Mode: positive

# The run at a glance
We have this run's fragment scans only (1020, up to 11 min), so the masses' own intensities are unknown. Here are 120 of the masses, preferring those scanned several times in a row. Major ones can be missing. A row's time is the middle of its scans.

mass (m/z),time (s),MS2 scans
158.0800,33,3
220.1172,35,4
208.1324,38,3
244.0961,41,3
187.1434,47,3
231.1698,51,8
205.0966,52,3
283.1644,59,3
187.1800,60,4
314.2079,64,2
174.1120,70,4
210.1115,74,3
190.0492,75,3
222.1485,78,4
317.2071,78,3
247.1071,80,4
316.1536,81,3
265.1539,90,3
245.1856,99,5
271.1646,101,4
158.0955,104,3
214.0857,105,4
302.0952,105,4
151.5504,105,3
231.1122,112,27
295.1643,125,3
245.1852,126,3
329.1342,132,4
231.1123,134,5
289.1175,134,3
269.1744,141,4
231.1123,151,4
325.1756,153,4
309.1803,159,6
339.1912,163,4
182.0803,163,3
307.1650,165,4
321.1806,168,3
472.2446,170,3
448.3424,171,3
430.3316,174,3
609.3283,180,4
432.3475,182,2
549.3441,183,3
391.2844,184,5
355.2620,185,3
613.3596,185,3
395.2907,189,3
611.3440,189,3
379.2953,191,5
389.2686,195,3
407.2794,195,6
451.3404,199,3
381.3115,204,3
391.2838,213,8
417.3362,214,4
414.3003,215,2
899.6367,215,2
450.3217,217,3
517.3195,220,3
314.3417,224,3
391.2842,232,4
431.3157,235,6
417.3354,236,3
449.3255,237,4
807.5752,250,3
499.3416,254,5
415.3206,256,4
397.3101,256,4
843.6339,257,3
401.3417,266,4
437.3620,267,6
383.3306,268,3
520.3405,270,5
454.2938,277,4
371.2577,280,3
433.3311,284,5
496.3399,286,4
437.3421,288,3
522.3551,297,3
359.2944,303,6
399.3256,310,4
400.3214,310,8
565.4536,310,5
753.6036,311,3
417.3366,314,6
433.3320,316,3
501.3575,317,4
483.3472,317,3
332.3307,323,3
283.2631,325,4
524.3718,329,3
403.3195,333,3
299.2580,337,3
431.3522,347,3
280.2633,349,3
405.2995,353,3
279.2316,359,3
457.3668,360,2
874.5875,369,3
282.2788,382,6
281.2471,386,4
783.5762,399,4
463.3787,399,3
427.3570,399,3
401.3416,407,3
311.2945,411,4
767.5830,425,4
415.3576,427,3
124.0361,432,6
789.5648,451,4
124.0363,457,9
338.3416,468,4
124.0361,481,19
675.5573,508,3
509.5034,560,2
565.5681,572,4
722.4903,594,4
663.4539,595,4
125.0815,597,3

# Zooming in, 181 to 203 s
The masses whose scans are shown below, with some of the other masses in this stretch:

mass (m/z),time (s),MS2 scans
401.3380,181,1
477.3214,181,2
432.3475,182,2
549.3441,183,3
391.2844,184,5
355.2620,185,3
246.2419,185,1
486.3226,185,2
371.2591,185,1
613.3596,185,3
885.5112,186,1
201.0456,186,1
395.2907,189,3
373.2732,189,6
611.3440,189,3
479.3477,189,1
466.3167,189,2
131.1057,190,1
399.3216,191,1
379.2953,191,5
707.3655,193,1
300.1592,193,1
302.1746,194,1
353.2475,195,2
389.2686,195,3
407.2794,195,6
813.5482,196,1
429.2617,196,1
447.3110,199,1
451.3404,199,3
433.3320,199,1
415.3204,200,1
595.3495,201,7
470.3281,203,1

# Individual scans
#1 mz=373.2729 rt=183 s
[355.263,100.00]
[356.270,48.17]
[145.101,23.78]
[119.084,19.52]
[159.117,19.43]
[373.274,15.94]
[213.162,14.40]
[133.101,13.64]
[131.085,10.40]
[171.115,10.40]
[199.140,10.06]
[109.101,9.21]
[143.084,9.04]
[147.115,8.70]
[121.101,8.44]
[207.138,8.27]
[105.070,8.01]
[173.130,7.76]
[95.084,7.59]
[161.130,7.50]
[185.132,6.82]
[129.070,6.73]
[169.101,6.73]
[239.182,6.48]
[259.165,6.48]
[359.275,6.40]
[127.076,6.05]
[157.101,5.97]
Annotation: Peaks explained: 355.263 C24H35O2+, 159.117 C12H15+, 145.101 C11H13+, 119.084 C9H11+. Composition C24H37O3+; not identified further. (p = 1.00)

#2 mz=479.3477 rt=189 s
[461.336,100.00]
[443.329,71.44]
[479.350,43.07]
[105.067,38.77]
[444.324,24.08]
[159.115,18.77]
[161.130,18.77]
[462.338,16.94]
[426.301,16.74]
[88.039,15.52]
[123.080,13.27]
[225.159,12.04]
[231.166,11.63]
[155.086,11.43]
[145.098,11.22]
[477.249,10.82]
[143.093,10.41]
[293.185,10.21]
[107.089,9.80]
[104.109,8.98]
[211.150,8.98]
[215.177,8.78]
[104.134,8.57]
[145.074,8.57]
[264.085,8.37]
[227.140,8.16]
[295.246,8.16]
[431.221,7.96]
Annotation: Mass differences fit H2O to 461.336. Assigned ions: 461.336 C27H45N2O4+, 159.115 C12H15+. Tentative composition C27H47N2O5+. (p = 0.53)

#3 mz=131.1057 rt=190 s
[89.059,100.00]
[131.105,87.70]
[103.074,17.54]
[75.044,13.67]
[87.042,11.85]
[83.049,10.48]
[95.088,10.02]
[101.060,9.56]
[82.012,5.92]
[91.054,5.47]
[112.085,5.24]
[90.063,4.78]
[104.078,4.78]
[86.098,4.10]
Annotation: Mass differences fit C2H4 to 103.074, C3H6 to 89.059, C4H8 to 75.044. Likely formula C7H14O2 ([M+H]+, ion C7H15O2+). A better scan would help confirm this. (p = 0.88).
Ranked candidates for C7H14O2 [M+H]+: Heptanoate, CCCCCCC(=O)O 29%; 2-methylhexanoic acid, CCCCC(C)C(=O)O 4%; 5-methylhexanoic acid, CC(C)CCCC(=O)O 4%; CCCC(C)CC(=O)O 4%; Methyl hexanoate, CCCCCC(=O)OC 3%; not listed 56%

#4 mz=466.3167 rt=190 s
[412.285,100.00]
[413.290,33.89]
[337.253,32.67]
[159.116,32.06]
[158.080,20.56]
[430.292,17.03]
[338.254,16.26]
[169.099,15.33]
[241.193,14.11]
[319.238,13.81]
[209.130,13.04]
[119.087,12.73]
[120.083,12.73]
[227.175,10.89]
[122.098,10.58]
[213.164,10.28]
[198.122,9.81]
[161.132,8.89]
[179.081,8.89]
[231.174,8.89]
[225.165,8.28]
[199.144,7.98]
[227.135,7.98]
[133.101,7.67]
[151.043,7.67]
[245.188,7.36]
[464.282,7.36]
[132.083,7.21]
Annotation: Composition C26H44NO6+; not identified further. (p = 0.99)

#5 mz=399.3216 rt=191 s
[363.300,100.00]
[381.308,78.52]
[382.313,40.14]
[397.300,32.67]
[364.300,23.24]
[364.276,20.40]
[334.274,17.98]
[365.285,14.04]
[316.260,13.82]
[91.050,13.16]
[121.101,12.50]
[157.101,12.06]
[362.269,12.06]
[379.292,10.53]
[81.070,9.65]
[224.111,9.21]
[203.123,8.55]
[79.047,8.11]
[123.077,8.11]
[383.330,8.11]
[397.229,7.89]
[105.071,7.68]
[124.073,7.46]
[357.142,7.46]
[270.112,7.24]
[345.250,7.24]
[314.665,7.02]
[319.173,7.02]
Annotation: Mass differences fit 2 H2O to 363.300. Fragment formulas: 381.308 C22H41N2O3+, 363.300 C22H39N2O2+, 334.274 C21H36NO2+, 157.101 C12H13+, 121.101 C9H13+, 91.050 C2H7N2O2+. Tentative composition C22H43N2O4+. (p = 0.80)

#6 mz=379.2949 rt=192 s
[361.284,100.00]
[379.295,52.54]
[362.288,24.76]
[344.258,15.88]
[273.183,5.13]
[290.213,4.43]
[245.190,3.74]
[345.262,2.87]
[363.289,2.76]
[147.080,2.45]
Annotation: Peaks explained: 361.284 C22H37N2O2+, 344.258 C22H34NO2+. Likely formula C22H38N2O3 ([M+H]+, ion C22H39N2O3+). (p = 0.80)

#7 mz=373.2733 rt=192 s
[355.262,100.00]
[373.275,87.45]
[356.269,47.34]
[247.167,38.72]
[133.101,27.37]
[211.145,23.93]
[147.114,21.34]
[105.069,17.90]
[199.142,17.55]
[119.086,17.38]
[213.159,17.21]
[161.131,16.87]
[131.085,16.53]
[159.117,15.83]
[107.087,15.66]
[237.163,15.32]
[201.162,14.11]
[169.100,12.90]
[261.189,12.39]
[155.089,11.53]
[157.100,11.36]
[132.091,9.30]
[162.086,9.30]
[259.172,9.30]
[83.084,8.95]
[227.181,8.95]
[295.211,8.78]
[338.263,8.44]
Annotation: Fragments: 355.262 C24H35O2+, 247.167 C16H23O2+, 133.101 C10H13+, 105.069 C8H9+. Composition C24H37O3+; not identified further. (p = 1.00) Class: Steroids and steroid derivatives.

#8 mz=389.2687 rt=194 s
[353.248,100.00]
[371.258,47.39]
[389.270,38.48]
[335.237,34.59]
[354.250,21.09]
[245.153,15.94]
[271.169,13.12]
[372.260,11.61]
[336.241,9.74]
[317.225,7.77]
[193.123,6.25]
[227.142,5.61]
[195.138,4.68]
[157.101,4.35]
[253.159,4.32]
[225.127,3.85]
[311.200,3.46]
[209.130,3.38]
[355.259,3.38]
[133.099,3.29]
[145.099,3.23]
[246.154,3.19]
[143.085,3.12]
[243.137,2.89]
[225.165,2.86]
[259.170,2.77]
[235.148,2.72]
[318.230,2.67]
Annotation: Assigned product ions: 371.258 C24H35O3+, 353.248 C24H33O2+, 335.237 C24H31O+, 317.225 C24H29+, 271.169 C18H23O2+, 245.153 C16H21O2+. Composition C24H37O4+; not identified further. (p = 1.00) Class: Steroids and steroid derivatives.

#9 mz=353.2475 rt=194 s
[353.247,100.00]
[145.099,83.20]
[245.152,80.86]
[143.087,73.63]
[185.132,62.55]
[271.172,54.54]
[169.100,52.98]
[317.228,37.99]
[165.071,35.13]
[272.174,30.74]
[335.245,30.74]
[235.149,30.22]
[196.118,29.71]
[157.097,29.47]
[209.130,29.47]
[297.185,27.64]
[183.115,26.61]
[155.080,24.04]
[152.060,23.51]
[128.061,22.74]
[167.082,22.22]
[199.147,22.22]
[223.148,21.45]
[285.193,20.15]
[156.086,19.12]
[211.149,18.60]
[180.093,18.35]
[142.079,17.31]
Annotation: Mass differences fit C4H8 to 297.185. Tentative composition C24H33O2+.

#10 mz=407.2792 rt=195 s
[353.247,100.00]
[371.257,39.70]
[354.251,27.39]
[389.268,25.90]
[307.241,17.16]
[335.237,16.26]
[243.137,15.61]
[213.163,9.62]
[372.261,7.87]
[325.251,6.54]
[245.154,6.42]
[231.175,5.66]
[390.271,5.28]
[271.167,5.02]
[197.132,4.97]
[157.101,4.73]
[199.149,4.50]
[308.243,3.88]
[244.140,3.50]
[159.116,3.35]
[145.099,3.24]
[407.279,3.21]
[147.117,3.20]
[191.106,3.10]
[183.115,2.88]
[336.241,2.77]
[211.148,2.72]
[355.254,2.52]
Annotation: The precursor loses H2O (water) to 389.268. [M+H]+ of C24H38O5. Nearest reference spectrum 3-alpha-7-beta-12-keto, CC(CCC(=O)O)C1CCC2C3C(O)CC4CC(O)CCC4(C)C3CC(=O)C12C; the fit is partial, so an isomer is as likely. Class: Lipids and lipid-like molecules / Steroids and steroid derivatives.

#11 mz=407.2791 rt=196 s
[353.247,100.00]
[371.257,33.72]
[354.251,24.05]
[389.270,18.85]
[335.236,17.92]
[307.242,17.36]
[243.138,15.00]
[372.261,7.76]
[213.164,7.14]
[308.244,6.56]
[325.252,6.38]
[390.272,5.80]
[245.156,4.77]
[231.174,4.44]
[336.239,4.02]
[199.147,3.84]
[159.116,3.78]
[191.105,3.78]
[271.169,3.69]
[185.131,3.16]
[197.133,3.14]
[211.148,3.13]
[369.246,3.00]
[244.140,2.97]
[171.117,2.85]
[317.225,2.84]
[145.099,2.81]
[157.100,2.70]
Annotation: [M+H]+ of C24H38O5. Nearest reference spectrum 3-alpha-7-beta-12-keto, CC(CCC(=O)O)C1CCC2C3C(O)CC4CC(O)CCC4(C)C3CC(=O)C12C; the fit is partial, so an isomer is as likely.

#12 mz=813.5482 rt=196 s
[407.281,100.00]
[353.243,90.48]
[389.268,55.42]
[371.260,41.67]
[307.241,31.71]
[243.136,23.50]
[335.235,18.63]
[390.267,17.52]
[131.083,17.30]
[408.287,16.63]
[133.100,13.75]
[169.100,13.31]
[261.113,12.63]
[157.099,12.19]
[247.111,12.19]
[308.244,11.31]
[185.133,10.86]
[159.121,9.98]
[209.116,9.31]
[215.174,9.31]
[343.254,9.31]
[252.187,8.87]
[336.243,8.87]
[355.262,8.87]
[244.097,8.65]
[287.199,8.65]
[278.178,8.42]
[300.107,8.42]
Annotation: Tentative composition C48H77O10+.

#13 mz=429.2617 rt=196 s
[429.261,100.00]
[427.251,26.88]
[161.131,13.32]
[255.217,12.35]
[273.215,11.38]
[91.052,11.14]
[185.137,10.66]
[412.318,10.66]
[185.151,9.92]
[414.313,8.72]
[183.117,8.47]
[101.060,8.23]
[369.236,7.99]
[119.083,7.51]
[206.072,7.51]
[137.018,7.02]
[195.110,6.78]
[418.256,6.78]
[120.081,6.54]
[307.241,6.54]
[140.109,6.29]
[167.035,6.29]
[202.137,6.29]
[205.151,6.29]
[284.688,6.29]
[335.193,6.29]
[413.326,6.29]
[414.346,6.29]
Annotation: Appears at about the same time as scan 10, and the two masses fit one molecule, C24H38O5, as [M+H]+ there and [M+Na]+ here. From this scan alone: Small ions: 161.131 C12H17+, 120.081 C8H10N+, 101.060 C5H9O2+. Possible markers: 120.081 (phenylalanine immonium).

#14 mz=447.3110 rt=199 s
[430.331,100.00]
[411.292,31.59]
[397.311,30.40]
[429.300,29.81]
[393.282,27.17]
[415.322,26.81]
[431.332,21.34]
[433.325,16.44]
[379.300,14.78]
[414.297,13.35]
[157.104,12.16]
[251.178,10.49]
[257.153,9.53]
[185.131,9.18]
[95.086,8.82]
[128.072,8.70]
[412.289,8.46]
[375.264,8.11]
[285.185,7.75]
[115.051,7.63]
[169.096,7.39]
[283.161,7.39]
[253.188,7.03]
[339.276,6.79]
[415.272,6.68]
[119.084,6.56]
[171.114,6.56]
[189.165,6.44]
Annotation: Mass differences fit H2O to 429.300. Tentative composition C27H43O5+. Some main peaks are unassigned, so the spectrum may be mixed.

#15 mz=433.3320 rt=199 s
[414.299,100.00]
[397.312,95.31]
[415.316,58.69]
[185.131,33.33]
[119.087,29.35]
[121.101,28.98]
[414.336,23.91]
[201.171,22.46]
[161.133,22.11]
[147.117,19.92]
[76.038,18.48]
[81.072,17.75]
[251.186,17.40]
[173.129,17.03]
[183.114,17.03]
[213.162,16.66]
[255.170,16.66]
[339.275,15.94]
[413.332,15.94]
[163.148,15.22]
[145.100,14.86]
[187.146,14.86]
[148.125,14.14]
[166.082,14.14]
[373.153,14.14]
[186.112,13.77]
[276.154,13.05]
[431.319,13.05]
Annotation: Tentative composition C27H45O4+. Some main peaks are unassigned, so the spectrum may be mixed.

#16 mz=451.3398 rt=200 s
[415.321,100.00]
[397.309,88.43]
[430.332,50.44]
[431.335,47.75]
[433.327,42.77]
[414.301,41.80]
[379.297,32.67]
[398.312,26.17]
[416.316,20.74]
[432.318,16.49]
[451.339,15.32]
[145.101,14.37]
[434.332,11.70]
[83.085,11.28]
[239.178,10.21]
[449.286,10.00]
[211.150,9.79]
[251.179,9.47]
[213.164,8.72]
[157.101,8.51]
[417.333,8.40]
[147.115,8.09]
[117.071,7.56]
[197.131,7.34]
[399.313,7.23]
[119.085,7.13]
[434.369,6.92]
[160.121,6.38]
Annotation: Fragment formulas: 433.327 C27H45O4+, 415.321 C27H43O3+, 397.309 C27H41O2+. Composition C27H47O5+; not identified further. (p = 0.99) Class: Steroids and steroid derivatives.

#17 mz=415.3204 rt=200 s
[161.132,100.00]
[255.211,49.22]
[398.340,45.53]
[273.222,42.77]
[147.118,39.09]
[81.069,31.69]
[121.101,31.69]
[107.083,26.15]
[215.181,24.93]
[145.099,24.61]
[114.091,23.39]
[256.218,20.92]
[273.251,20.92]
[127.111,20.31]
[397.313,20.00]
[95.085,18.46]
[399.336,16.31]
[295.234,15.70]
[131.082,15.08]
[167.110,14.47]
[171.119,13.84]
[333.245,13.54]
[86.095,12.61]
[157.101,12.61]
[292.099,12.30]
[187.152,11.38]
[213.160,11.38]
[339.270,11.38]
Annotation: Small ions: 161.132 C12H17+, 121.101 C9H13+, 114.091 C6H12NO+, 95.085 C7H11+, 86.095 C5H12N+.

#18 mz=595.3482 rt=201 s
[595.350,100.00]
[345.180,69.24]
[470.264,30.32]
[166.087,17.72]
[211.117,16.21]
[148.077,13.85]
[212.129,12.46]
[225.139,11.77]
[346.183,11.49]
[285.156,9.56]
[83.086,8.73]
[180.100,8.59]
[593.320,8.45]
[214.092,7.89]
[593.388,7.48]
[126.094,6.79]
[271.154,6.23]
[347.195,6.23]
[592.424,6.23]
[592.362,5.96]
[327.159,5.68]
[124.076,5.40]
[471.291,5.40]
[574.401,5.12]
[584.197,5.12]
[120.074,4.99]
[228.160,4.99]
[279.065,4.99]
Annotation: Assigned product ions: 470.264 C26H36N3O5+, 345.180 C19H25N2O4+, 225.139 C15H17N2+. Tentative composition C33H47N4O6+. (p = 0.57) Class: Tetrapyrroles and derivatives.

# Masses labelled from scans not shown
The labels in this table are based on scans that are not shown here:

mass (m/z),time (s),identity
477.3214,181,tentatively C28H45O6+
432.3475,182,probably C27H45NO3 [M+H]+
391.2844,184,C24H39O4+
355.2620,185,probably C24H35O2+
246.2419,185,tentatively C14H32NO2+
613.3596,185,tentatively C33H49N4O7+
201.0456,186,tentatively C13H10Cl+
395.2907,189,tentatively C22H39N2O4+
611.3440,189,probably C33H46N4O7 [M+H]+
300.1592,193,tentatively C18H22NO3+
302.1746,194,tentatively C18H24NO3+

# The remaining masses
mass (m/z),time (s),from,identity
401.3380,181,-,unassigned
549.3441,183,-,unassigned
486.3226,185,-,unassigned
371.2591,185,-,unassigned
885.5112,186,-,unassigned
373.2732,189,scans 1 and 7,C24H37O3+
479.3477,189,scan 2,tentatively C27H47N2O5+
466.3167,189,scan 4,C26H44NO6+
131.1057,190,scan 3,probably C7H14O2 [M+H]+
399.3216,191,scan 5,tentatively C22H43N2O4+
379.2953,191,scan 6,probably C22H38N2O3 [M+H]+
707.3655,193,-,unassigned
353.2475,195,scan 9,tentatively C24H33O2+
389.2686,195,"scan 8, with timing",probably [M+H-H2O]+ of the molecule that gives 407.2794 (tentatively 3-alpha-7-beta-12-keto or an isomer)
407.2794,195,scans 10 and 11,"tentatively 3-alpha-7-beta-12-keto or an isomer, C24H38O5 [M+H]+"
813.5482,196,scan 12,tentatively C48H77O10+
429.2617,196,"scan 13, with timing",probably [M+Na]+ of the molecule that gives 407.2794 (tentatively 3-alpha-7-beta-12-keto or an isomer)
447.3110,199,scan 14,tentatively C27H43O5+ (the spectrum may be mixed)
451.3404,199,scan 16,C27H47O5+
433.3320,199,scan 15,tentatively C27H45O4+ (the spectrum may be mixed)
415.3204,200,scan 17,unassigned
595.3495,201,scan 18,tentatively C33H47N4O6+
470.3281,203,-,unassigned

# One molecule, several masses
- At 195 s, 3 masses probably come from one molecule, tentatively 3-alpha-7-beta-12-keto or an isomer (C24H38O5): 407.2794 [M+H]+, 429.2617 [M+Na]+ and 389.2686 [M+H-H2O]+.